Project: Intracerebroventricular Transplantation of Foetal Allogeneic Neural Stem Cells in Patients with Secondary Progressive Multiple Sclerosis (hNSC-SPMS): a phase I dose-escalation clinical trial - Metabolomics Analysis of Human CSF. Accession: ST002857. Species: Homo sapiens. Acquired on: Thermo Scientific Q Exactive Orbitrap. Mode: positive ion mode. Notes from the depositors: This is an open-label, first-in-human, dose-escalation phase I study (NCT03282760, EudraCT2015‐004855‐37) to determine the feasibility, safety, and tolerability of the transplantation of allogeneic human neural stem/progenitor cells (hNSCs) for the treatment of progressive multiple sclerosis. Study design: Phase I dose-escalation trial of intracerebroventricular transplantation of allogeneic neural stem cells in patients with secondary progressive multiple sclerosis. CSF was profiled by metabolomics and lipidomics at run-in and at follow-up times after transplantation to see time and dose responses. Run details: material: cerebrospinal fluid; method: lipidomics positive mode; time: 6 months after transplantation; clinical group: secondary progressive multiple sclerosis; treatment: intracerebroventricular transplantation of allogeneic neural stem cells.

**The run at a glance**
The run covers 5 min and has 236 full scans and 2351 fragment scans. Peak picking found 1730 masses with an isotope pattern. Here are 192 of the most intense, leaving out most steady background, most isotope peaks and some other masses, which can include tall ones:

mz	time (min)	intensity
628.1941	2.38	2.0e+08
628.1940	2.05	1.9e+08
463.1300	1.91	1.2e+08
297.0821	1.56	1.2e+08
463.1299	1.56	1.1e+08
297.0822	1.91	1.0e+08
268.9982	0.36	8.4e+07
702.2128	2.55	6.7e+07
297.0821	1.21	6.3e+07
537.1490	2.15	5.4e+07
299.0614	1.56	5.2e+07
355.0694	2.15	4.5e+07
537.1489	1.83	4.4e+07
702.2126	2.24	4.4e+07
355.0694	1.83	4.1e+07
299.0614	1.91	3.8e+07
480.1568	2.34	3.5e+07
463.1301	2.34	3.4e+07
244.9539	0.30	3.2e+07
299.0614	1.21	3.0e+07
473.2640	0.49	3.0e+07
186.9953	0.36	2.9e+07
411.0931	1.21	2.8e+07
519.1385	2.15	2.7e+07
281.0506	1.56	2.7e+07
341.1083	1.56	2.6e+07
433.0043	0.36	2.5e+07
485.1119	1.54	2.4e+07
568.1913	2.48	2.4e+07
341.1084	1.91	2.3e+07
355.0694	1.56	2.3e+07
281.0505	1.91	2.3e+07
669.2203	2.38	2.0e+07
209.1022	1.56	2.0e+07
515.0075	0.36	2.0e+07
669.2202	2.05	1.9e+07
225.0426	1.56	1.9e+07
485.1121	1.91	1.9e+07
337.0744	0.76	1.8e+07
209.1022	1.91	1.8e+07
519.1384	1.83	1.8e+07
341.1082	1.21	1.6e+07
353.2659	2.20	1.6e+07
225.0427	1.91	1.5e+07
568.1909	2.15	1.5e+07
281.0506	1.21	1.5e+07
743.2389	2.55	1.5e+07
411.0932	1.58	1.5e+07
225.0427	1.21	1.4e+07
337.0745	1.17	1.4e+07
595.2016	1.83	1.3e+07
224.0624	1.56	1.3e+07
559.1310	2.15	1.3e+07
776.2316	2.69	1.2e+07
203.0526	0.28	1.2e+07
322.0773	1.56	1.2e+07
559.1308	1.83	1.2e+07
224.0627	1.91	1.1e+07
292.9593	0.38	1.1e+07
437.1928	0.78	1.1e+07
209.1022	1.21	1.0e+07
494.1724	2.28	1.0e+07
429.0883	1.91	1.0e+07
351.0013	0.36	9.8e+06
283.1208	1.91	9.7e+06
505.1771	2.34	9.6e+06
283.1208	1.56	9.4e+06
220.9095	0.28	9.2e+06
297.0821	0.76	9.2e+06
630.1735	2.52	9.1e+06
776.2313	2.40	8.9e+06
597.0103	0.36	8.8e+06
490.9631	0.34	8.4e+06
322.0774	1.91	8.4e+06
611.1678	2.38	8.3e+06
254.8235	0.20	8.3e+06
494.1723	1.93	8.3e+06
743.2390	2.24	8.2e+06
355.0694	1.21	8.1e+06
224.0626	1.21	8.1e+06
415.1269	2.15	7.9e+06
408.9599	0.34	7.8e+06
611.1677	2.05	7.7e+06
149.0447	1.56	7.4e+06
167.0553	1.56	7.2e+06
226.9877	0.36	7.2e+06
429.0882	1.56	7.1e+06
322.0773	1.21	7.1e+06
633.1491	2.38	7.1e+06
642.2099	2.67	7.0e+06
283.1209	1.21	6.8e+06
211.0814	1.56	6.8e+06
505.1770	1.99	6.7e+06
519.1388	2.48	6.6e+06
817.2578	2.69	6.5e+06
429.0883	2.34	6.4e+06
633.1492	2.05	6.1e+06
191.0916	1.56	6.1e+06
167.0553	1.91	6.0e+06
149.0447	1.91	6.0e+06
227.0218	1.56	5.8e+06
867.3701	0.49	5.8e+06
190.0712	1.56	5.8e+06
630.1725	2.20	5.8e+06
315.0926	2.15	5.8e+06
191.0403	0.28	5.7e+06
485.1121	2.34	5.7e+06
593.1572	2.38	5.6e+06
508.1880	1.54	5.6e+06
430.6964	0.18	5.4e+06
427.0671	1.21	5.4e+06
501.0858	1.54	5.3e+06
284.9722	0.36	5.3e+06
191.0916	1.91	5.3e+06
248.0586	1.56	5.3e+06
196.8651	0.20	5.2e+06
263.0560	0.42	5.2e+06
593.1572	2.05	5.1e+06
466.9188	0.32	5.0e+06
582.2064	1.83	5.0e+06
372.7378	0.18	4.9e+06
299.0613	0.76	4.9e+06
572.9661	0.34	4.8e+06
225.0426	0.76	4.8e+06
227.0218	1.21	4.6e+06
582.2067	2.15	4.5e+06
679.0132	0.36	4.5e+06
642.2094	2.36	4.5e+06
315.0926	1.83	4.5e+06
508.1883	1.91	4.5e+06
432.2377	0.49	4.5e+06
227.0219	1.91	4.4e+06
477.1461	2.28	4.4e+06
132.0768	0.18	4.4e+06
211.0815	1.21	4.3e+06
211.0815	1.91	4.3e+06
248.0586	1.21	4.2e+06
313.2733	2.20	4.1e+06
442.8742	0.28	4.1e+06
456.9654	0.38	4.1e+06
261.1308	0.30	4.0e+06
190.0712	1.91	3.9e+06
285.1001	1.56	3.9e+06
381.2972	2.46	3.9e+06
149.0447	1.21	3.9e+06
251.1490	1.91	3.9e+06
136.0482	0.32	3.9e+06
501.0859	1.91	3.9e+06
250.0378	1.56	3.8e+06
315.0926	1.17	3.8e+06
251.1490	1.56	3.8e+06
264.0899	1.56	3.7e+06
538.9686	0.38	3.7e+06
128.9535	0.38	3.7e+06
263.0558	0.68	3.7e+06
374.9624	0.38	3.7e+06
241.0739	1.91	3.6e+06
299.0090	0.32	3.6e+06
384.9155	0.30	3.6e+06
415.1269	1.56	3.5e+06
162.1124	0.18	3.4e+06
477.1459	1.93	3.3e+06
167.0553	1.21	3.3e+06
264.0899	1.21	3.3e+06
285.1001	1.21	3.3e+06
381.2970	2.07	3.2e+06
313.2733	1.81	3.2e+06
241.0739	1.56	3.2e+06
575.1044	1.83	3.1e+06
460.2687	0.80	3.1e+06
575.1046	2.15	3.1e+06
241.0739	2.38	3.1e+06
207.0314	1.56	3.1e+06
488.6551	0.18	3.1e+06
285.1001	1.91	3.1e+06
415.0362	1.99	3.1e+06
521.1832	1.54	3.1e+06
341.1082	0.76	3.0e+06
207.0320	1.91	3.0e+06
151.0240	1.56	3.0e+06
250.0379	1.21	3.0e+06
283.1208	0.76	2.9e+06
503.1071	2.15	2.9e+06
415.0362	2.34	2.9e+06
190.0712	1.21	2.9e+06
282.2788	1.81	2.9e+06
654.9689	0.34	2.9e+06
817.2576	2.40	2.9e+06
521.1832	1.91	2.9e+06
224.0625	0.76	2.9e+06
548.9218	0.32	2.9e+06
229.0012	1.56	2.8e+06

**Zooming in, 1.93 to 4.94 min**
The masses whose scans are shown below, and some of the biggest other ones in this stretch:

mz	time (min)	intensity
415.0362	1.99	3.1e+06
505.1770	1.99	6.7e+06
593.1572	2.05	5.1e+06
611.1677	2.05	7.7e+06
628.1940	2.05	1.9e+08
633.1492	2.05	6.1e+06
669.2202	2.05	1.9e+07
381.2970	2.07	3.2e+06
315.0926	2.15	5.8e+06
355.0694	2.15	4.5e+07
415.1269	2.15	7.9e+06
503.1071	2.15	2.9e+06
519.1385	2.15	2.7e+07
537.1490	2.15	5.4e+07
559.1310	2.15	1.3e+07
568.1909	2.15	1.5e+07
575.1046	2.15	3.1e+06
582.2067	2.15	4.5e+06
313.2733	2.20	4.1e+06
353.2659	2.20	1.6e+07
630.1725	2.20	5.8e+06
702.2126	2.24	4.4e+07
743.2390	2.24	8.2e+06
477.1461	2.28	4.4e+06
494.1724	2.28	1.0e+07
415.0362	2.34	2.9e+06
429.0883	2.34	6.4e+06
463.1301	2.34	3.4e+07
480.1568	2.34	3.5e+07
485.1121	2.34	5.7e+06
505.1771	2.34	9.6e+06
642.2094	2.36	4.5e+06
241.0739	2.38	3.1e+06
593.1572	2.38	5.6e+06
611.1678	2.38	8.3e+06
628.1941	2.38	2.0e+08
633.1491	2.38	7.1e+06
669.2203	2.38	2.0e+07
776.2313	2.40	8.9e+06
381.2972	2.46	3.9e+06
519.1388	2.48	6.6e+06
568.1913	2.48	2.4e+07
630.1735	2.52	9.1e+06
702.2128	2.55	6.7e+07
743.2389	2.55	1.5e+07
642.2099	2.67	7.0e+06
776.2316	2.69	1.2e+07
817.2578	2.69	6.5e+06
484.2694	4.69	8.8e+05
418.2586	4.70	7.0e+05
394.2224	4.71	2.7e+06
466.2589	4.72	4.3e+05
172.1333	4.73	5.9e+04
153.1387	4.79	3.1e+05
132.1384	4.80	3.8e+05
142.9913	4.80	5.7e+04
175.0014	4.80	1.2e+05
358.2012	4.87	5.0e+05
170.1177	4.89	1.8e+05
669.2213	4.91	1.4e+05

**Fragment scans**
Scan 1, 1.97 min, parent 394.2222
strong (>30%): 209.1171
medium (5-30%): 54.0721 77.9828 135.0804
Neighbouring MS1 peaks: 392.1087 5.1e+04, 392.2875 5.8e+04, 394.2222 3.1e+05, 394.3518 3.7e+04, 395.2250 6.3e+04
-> [M+NH4]+ of C21H28O6: Bisphenol A bis(2,3-dihydroxypropyl) ether, CC(C)(c1ccc(OCC(O)CO)cc1)c1ccc(OCC(O)CO)cc1. Class: Benzene and substituted derivatives.
Structure candidates for C21H28O6 [M+NH4]+, most likely first: Bisphenol A bis(2,3-dihydroxypropyl) ether, CC(C)(c1ccc(OCC(O)CO)cc1)c1ccc(OCC(O)CO)cc1 (0.90) | not listed (0.10)
Assigned peaks: 135.0804 = C9H11O+ | 209.1171 = C12H17O3+ (piece *C(C)(C)c1ccc(OCC(O)CO)cc1)

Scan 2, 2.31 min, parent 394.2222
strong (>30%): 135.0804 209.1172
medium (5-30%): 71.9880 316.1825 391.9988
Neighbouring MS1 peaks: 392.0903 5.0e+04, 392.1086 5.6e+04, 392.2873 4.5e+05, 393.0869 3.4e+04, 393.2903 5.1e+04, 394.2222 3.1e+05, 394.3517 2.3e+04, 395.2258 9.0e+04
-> [M+NH4]+ of C21H28O6: Bisphenol A bis(2,3-dihydroxypropyl) ether, CC(C)(c1ccc(OCC(O)CO)cc1)c1ccc(OCC(O)CO)cc1. Class: Benzene and substituted derivatives.
Structure candidates for C21H28O6 [M+NH4]+, most likely first: Bisphenol A bis(2,3-dihydroxypropyl) ether, CC(C)(c1ccc(OCC(O)CO)cc1)c1ccc(OCC(O)CO)cc1 (0.90) | not listed (0.10)
Assigned peaks: 135.0804 = C9H11O+ | 209.1172 = C12H17O3+ (piece *C(C)(C)c1ccc(OCC(O)CO)cc1)

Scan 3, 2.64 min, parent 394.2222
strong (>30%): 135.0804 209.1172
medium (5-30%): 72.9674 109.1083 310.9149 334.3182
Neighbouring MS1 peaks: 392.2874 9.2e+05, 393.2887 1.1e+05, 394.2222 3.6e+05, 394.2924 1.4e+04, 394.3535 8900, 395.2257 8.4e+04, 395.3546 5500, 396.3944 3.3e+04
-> [M+NH4]+ of C21H28O6, probably Bisphenol A bis(2,3-dihydroxypropyl) ether, CC(C)(c1ccc(OCC(O)CO)cc1)c1ccc(OCC(O)CO)cc1. Class: Benzene and substituted derivatives.
Structure candidates for C21H28O6 [M+NH4]+, most likely first: Bisphenol A bis(2,3-dihydroxypropyl) ether, CC(C)(c1ccc(OCC(O)CO)cc1)c1ccc(OCC(O)CO)cc1 (0.84) | not listed (0.16)
Assigned peaks: 135.0804 = C9H11O+ | 209.1172 = C12H17O3+ (piece *C(C)(C)c1ccc(OCC(O)CO)cc1)

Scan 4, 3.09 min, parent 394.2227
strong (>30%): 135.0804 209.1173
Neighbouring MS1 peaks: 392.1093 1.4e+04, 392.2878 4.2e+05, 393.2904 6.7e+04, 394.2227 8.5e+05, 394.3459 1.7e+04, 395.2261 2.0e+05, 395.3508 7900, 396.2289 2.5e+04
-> [M+NH4]+ of C21H28O6: Bisphenol A bis(2,3-dihydroxypropyl) ether, CC(C)(c1ccc(OCC(O)CO)cc1)c1ccc(OCC(O)CO)cc1. Class: Benzene and substituted derivatives.
Structure candidates for C21H28O6 [M+NH4]+, most likely first: Bisphenol A bis(2,3-dihydroxypropyl) ether, CC(C)(c1ccc(OCC(O)CO)cc1)c1ccc(OCC(O)CO)cc1 (0.90) | not listed (0.10)
Assigned peaks: 135.0804 = C9H11O+ | 209.1173 = C12H17O3+ (piece *C(C)(C)c1ccc(OCC(O)CO)cc1)

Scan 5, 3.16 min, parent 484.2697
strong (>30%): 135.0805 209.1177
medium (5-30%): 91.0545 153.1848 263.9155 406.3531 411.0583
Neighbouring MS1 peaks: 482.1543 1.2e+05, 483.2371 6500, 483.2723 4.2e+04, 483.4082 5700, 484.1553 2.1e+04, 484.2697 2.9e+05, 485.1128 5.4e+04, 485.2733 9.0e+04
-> Ion C28H38NO6+, likely [M+NH4]+ of C28H34O6; structure open. Class: Benzene and substituted derivatives.
Structure candidates for C28H34O6 [M+NH4]+, most likely first: CC(C)(c1ccc(OCC(O)CO)cc1)c1ccc(OCC(O)COCc2ccccc2)cc1 (in silico) (0.22) | not listed (0.78)
Assigned peaks: 91.0545 = C7H7+ | 135.0805 = C9H11O+ | 209.1177 = C12H17O3+

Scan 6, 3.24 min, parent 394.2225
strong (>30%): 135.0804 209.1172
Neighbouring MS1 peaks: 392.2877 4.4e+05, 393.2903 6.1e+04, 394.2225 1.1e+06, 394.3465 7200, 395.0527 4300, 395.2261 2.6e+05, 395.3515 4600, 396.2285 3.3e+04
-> [M+NH4]+ of C21H28O6: Bisphenol A bis(2,3-dihydroxypropyl) ether, CC(C)(c1ccc(OCC(O)CO)cc1)c1ccc(OCC(O)CO)cc1. Class: Benzene and substituted derivatives.
Structure candidates for C21H28O6 [M+NH4]+, most likely first: Bisphenol A bis(2,3-dihydroxypropyl) ether, CC(C)(c1ccc(OCC(O)CO)cc1)c1ccc(OCC(O)CO)cc1 (0.90) | not listed (0.10)
Assigned peaks: 135.0804 = C9H11O+ | 209.1172 = C12H17O3+ (piece *C(C)(C)c1ccc(OCC(O)CO)cc1)

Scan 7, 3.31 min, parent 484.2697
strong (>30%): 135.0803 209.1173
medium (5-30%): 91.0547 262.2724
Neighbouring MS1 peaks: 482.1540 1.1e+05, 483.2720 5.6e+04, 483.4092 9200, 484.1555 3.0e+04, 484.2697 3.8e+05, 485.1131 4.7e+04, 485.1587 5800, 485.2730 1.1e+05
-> Ion C28H38NO6+, likely [M+NH4]+ of C28H34O6; structure open. Class: Benzene and substituted derivatives.
Structure candidates for C28H34O6 [M+NH4]+, most likely first: CC(C)(c1ccc(OCC(O)CO)cc1)c1ccc(OCC(O)COCc2ccccc2)cc1 (in silico) (0.22) | not listed (0.78)
Assigned peaks: 91.0547 = C7H7+ | 135.0803 = C9H11O+ | 209.1173 = C12H17O3+

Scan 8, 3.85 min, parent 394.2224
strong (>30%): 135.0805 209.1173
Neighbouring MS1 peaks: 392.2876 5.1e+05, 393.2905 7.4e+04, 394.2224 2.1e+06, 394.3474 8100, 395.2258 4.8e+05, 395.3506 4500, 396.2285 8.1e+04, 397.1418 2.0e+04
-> [M+NH4]+ of C21H28O6: Bisphenol A bis(2,3-dihydroxypropyl) ether, CC(C)(c1ccc(OCC(O)CO)cc1)c1ccc(OCC(O)CO)cc1. Class: Benzene and substituted derivatives.
Structure candidates for C21H28O6 [M+NH4]+, most likely first: Bisphenol A bis(2,3-dihydroxypropyl) ether, CC(C)(c1ccc(OCC(O)CO)cc1)c1ccc(OCC(O)CO)cc1 (0.93) | not listed (0.07)
Assigned peaks: 135.0805 = C9H11O+ | 209.1173 = C12H17O3+ (piece *C(C)(C)c1ccc(OCC(O)CO)cc1)

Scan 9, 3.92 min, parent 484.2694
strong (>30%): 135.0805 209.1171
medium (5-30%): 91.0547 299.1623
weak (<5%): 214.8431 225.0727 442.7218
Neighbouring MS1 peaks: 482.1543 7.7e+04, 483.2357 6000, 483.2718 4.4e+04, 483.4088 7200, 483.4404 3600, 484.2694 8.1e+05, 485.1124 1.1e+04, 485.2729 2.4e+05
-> Ion C28H38NO6+, likely [M+NH4]+ of C28H34O6; structure open. Class: Benzene and substituted derivatives.
Structure candidates for C28H34O6 [M+NH4]+, most likely first: CC(C)(c1ccc(OCC(O)CO)cc1)c1ccc(OCC(O)COCc2ccccc2)cc1 (in silico) (0.22) | not listed (0.78)
Assigned peaks: 91.0547 = C7H7+ | 135.0805 = C9H11O+ | 209.1171 = C12H17O3+

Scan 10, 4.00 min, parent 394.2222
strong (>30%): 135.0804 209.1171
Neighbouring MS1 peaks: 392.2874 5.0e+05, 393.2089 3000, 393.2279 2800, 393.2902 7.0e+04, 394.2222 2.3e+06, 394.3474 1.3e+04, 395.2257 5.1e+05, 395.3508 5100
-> [M+NH4]+ of C21H28O6: Bisphenol A bis(2,3-dihydroxypropyl) ether, CC(C)(c1ccc(OCC(O)CO)cc1)c1ccc(OCC(O)CO)cc1. Class: Benzene and substituted derivatives.
Structure candidates for C21H28O6 [M+NH4]+, most likely first: Bisphenol A bis(2,3-dihydroxypropyl) ether, CC(C)(c1ccc(OCC(O)CO)cc1)c1ccc(OCC(O)CO)cc1 (0.93) | not listed (0.07)
Assigned peaks: 135.0804 = C9H11O+ | 209.1171 = C12H17O3+ (piece *C(C)(C)c1ccc(OCC(O)CO)cc1)

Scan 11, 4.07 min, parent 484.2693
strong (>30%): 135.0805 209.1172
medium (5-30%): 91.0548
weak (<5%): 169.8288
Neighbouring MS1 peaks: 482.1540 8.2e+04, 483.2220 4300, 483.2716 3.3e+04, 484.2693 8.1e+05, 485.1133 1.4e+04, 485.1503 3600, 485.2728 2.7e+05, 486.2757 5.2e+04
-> Ion C28H38NO6+, likely [M+NH4]+ of C28H34O6; structure open. Class: Benzene and substituted derivatives.
Structure candidates for C28H34O6 [M+NH4]+, most likely first: CC(C)(c1ccc(OCC(O)CO)cc1)c1ccc(OCC(O)COCc2ccccc2)cc1 (in silico) (0.22) | not listed (0.78)
Assigned peaks: 91.0548 = C7H7+ | 135.0805 = C9H11O+ | 209.1172 = C12H17O3+

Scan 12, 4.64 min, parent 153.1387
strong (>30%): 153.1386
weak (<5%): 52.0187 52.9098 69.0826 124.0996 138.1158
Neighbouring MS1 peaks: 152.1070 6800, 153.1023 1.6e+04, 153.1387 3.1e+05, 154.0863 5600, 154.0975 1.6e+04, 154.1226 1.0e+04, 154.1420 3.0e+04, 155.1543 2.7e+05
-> Composition C9H17N2+; not identified further.
Assigned peaks: 52.0187 = C3H2N+ | 153.1386 = precursor

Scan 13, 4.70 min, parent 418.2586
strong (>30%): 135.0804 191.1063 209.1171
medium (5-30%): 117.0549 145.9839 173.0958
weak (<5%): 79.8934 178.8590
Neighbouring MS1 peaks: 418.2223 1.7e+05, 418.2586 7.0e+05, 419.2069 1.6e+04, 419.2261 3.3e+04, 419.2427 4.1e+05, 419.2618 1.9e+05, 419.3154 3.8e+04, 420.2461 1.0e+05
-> Ion C24H36NO5+, likely [M+NH4]+ of C24H32O5; structure open. Class: Benzene and substituted derivatives.
Structure candidates for C24H32O5 [M+NH4]+, most likely first: CCCOCC(O)COc1ccc(C(C)(C)c2ccc(OCC3CO3)cc2)cc1 (0.27) | CC(C)OCC(O)COc1ccc(C(C)(C)c2ccc(OCC3CO3)cc2)cc1 (in silico) (0.16) | not listed (0.57)
Assigned peaks: 117.0549 = C5H9O3+ | 135.0804 = C9H11O+ | 173.0958 = C12H13O+ | 191.1063 = C12H15O2+ | 209.1171 = C12H17O3+

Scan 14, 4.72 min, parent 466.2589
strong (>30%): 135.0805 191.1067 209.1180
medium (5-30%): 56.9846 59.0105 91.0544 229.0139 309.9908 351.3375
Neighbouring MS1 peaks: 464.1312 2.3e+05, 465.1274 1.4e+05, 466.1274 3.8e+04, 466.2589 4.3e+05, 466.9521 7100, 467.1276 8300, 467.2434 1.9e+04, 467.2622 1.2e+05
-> Ion C28H36NO5+, likely [M+NH4]+ of C28H32O5; structure open. Class: Benzene and substituted derivatives.
Structure candidates for C28H32O5 [M+NH4]+, most likely first: CC(C)(c1ccc(OCC(O)COCc2ccccc2)cc1)c1ccc(OCC2CO2)cc1 (in silico) (0.19) | not listed (0.81)
Assigned peaks: 91.0544 = C7H7+ | 135.0805 = C9H11O+ | 191.1067 = C12H15O2+ | 209.1180 = C12H17O3+

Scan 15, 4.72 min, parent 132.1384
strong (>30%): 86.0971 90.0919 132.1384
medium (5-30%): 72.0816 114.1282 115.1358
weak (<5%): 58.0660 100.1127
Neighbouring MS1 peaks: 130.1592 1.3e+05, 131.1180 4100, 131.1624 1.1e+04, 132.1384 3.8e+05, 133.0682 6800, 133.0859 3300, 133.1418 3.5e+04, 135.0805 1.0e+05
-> Composition C7H18NO+; not identified further. Class: Organonitrogen compounds.
Assigned peaks: 58.0660 = C3H8N+ | 72.0816 = C4H10N+ | 86.0971 = C5H12N+ | 90.0919 = C4H12NO+ | 100.1127 = C6H14N+ | 114.1282 = C7H16N+ | 132.1384 = precursor

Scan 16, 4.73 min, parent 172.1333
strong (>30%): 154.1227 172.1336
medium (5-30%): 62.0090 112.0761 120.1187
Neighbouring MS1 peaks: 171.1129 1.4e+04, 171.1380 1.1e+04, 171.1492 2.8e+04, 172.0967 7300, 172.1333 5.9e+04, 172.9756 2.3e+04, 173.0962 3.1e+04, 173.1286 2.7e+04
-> Composition C9H18NO2+; not identified further.
Assigned peaks: 112.0761 = C6H10NO+ | 154.1227 = C9H16NO+ | 172.1336 = precursor

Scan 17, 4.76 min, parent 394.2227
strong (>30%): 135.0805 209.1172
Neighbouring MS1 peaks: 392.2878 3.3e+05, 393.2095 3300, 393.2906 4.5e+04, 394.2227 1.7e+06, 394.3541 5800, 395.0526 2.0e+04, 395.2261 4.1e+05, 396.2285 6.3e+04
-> [M+NH4]+ of C21H28O6: Bisphenol A bis(2,3-dihydroxypropyl) ether, CC(C)(c1ccc(OCC(O)CO)cc1)c1ccc(OCC(O)CO)cc1. Class: Benzene and substituted derivatives.
Structure candidates for C21H28O6 [M+NH4]+, most likely first: Bisphenol A bis(2,3-dihydroxypropyl) ether, CC(C)(c1ccc(OCC(O)CO)cc1)c1ccc(OCC(O)CO)cc1 (0.90) | not listed (0.10)
Assigned peaks: 135.0805 = C9H11O+ | 209.1172 = C12H17O3+ (piece *C(C)(C)c1ccc(OCC(O)CO)cc1)

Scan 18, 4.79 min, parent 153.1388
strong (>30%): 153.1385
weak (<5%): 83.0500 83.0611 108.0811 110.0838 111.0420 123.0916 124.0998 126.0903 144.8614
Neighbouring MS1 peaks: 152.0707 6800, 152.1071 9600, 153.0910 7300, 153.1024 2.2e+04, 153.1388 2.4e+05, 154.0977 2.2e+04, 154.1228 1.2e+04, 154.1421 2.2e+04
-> Composition C9H17N2+; not identified further.
Assigned peaks: 83.0611 = C4H7N2+ | 108.0811 = C7H10N+ | 123.0916 = C7H11N2+ | 153.1385 = precursor

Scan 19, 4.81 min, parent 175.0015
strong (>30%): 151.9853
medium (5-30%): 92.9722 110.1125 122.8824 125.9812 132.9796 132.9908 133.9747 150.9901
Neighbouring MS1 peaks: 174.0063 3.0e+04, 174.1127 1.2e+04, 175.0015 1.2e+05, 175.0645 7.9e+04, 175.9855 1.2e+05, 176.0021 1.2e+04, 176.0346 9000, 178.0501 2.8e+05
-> Likely inorganic or metal-containing ion.

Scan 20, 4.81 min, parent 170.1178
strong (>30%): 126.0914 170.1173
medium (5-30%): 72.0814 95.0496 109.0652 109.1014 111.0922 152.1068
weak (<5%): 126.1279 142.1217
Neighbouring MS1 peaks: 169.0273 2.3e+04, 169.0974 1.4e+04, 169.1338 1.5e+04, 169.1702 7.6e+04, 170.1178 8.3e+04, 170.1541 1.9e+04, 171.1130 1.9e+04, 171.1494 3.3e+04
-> Composition C9H16NO2+; not identified further.
Assigned peaks: 72.0814 = C4H10N+ | 95.0496 = C6H7O+ | 109.0652 = C7H9O+ | 109.1014 = C8H13+ | 126.0914 = C7H12NO+ | 126.1279 = C8H16N+ | 152.1068 = C9H14NO+ | 170.1173 = precursor

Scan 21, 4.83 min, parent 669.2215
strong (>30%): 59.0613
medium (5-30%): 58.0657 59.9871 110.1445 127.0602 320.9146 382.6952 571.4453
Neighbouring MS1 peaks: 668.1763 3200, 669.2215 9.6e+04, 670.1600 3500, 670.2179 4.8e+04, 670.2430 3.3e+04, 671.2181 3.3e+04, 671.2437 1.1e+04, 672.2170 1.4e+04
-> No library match. No formula scored well.

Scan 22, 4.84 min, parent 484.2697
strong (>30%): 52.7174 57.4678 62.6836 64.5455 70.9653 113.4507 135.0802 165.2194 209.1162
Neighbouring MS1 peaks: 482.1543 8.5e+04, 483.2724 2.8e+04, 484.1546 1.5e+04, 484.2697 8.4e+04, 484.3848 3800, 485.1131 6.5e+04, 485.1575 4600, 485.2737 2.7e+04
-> Tentative composition C28H38NO6+. This ion alone may not settle the call. Some main peaks are unassigned, so the spectrum may be mixed.

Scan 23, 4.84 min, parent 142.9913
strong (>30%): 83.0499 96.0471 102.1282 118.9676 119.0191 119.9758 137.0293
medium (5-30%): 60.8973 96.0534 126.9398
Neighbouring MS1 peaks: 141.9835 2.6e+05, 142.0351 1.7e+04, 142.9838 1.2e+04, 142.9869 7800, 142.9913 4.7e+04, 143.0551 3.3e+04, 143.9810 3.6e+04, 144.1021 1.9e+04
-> Reads as copper adduct ion (CuC6H8+). The spectrum may be mixed.

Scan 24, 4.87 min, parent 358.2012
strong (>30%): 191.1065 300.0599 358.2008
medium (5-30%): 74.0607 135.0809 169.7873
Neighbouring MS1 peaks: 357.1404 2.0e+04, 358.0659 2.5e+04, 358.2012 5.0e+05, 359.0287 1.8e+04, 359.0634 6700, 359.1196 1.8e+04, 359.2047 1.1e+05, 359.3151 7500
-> Composition C21H28NO4+; not identified further.
Assigned peaks: 74.0607 = C3H8NO+ | 135.0809 = C9H11O+ | 191.1065 = C12H15O2+ | 358.2008 = precursor

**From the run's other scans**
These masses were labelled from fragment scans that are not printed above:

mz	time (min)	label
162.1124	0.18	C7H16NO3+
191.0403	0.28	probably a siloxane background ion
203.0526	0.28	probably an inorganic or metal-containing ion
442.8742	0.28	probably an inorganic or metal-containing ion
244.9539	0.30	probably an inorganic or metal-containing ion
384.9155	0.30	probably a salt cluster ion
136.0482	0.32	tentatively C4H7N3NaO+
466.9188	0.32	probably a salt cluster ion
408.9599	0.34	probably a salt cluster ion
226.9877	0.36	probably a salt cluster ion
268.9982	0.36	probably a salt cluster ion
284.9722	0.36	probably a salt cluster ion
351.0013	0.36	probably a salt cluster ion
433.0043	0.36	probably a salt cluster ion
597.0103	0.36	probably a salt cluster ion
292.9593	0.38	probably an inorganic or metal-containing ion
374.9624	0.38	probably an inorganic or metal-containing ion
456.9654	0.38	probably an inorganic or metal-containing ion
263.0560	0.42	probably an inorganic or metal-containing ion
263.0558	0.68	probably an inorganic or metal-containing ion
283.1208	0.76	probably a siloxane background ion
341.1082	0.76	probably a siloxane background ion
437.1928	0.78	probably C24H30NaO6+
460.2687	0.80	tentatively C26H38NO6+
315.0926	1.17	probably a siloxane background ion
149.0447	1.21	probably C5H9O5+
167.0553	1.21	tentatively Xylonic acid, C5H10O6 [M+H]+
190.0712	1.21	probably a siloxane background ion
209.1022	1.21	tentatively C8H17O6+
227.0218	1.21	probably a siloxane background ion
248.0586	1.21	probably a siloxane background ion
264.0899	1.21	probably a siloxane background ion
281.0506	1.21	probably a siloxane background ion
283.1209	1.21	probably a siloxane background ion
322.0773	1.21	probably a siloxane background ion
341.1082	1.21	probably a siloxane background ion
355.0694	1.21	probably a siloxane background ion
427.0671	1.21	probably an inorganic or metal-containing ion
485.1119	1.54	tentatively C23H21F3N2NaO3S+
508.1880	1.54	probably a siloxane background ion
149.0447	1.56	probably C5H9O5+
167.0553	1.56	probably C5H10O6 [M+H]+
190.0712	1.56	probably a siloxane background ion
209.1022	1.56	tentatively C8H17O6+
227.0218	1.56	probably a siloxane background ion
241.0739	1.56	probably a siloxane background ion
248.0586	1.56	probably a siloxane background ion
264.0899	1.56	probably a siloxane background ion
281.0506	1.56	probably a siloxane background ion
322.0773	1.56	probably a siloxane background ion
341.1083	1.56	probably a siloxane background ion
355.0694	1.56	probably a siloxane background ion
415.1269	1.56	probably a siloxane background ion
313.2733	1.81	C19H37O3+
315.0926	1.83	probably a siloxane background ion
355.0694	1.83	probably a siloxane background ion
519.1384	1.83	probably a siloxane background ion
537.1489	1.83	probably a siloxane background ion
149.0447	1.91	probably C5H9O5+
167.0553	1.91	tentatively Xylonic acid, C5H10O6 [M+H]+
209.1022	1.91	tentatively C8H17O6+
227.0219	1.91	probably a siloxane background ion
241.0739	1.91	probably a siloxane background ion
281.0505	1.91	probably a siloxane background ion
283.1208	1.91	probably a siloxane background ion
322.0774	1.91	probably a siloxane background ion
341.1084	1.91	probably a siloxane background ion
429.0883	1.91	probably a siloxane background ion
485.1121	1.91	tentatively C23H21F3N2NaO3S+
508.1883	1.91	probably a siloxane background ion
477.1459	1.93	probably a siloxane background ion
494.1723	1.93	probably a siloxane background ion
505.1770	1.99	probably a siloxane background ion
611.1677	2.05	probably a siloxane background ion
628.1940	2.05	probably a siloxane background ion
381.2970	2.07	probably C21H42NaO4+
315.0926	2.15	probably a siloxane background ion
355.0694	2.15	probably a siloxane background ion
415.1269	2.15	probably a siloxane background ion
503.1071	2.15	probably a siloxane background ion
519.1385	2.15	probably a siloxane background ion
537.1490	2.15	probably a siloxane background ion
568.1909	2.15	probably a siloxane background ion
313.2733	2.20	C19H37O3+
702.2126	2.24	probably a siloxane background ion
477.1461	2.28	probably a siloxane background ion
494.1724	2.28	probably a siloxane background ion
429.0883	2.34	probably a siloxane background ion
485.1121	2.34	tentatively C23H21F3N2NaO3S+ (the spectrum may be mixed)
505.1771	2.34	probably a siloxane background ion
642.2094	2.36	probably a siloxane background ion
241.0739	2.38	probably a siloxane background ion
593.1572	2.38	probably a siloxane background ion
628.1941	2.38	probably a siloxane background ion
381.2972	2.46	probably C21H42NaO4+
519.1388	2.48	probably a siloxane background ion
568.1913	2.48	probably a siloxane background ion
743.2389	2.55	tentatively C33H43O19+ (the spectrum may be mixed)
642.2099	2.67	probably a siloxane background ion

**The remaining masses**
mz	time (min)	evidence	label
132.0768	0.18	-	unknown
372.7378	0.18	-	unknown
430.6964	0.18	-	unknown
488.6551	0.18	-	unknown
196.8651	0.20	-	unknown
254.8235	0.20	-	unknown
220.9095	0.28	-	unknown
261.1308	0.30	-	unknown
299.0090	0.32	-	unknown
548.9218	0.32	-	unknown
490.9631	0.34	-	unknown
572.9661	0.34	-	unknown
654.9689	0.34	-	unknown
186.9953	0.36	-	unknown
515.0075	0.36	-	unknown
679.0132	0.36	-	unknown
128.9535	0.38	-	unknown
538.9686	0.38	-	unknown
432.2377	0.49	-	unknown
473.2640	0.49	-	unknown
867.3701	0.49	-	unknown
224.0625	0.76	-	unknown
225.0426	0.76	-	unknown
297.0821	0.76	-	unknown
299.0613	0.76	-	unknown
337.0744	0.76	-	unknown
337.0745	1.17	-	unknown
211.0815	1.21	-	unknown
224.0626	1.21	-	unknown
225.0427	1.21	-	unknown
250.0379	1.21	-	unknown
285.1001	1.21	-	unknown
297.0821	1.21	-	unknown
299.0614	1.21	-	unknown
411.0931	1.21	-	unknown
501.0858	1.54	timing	probably [M+K]+ of the molecule that gives 485.1119 (tentatively C23H21F3N2O3S)
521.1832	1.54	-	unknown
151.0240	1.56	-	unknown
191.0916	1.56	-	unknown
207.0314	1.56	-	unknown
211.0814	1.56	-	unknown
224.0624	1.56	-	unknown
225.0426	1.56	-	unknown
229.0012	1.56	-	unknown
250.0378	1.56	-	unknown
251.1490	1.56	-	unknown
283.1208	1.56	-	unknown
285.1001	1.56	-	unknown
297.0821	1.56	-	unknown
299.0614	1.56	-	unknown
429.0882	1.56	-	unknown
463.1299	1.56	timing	probably [M+H]+ of the molecule that gives 485.1119 (tentatively C23H21F3N2O3S)
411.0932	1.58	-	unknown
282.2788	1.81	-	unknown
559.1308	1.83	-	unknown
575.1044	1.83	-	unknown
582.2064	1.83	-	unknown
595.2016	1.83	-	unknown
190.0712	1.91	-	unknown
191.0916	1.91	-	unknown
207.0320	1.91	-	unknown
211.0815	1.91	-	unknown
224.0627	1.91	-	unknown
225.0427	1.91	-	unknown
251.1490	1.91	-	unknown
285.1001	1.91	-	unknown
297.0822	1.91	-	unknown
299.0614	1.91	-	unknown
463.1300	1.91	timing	probably [M+H]+ of the molecule that gives 485.1121 (tentatively C23H21F3N2O3S)
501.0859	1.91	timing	probably [M+K]+ of the molecule that gives 485.1121 (tentatively C23H21F3N2O3S)
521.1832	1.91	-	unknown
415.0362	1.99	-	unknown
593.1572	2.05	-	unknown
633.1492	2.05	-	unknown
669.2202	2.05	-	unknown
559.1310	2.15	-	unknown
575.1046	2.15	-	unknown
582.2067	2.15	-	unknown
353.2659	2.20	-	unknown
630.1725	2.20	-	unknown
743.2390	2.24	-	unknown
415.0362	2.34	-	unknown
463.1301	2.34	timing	probably [M+H]+ of the molecule that gives 485.1121 (tentatively C23H21F3N2O3S)
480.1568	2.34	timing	probably [M+NH4]+ of the molecule that gives 485.1121 (tentatively C23H21F3N2O3S)
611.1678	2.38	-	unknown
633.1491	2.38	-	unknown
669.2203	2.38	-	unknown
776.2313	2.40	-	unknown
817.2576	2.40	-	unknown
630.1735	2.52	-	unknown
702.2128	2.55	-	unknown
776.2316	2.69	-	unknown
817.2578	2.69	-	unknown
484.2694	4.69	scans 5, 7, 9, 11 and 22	probably C28H34O6 [M+NH4]+
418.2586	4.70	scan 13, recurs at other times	probably C24H32O5 [M+NH4]+ (perhaps background, or a peak's tail)
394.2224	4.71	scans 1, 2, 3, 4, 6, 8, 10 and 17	Bisphenol A bis(2,3-dihydroxypropyl) ether, C21H28O6 [M+NH4]+, usually a lab contaminant
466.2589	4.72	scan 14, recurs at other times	probably C28H32O5 [M+NH4]+ (perhaps background, or a peak's tail)
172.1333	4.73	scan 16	C9H18NO2+
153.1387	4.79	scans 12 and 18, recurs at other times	C9H17N2+ (perhaps background, or a peak's tail)
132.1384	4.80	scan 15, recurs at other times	C7H18NO+ (perhaps background, or a peak's tail)
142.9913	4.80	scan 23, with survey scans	probably an isotope peak of 140.9958
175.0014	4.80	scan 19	probably an inorganic or metal-containing ion
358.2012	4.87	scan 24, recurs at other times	C21H28NO4+ (perhaps background, or a peak's tail)
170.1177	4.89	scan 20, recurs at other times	C9H16NO2+ (perhaps background, or a peak's tail)
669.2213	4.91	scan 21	unknown

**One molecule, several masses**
- At 1.54 min, 3 masses probably come from one molecule, C23H21F3N2O3S: 485.1119 [M+Na]+, 463.1299 [M+H]+ and 501.0858 [M+K]+.
- At 1.91 min, 3 masses probably come from one molecule, C23H21F3N2O3S: 485.1121 [M+Na]+, 463.1300 [M+H]+ and 501.0859 [M+K]+.
- At 2.34 min, 3 masses probably come from one molecule, C23H21F3N2O3S: 485.1121 [M+Na]+, 463.1301 [M+H]+ and 480.1568 [M+NH4]+.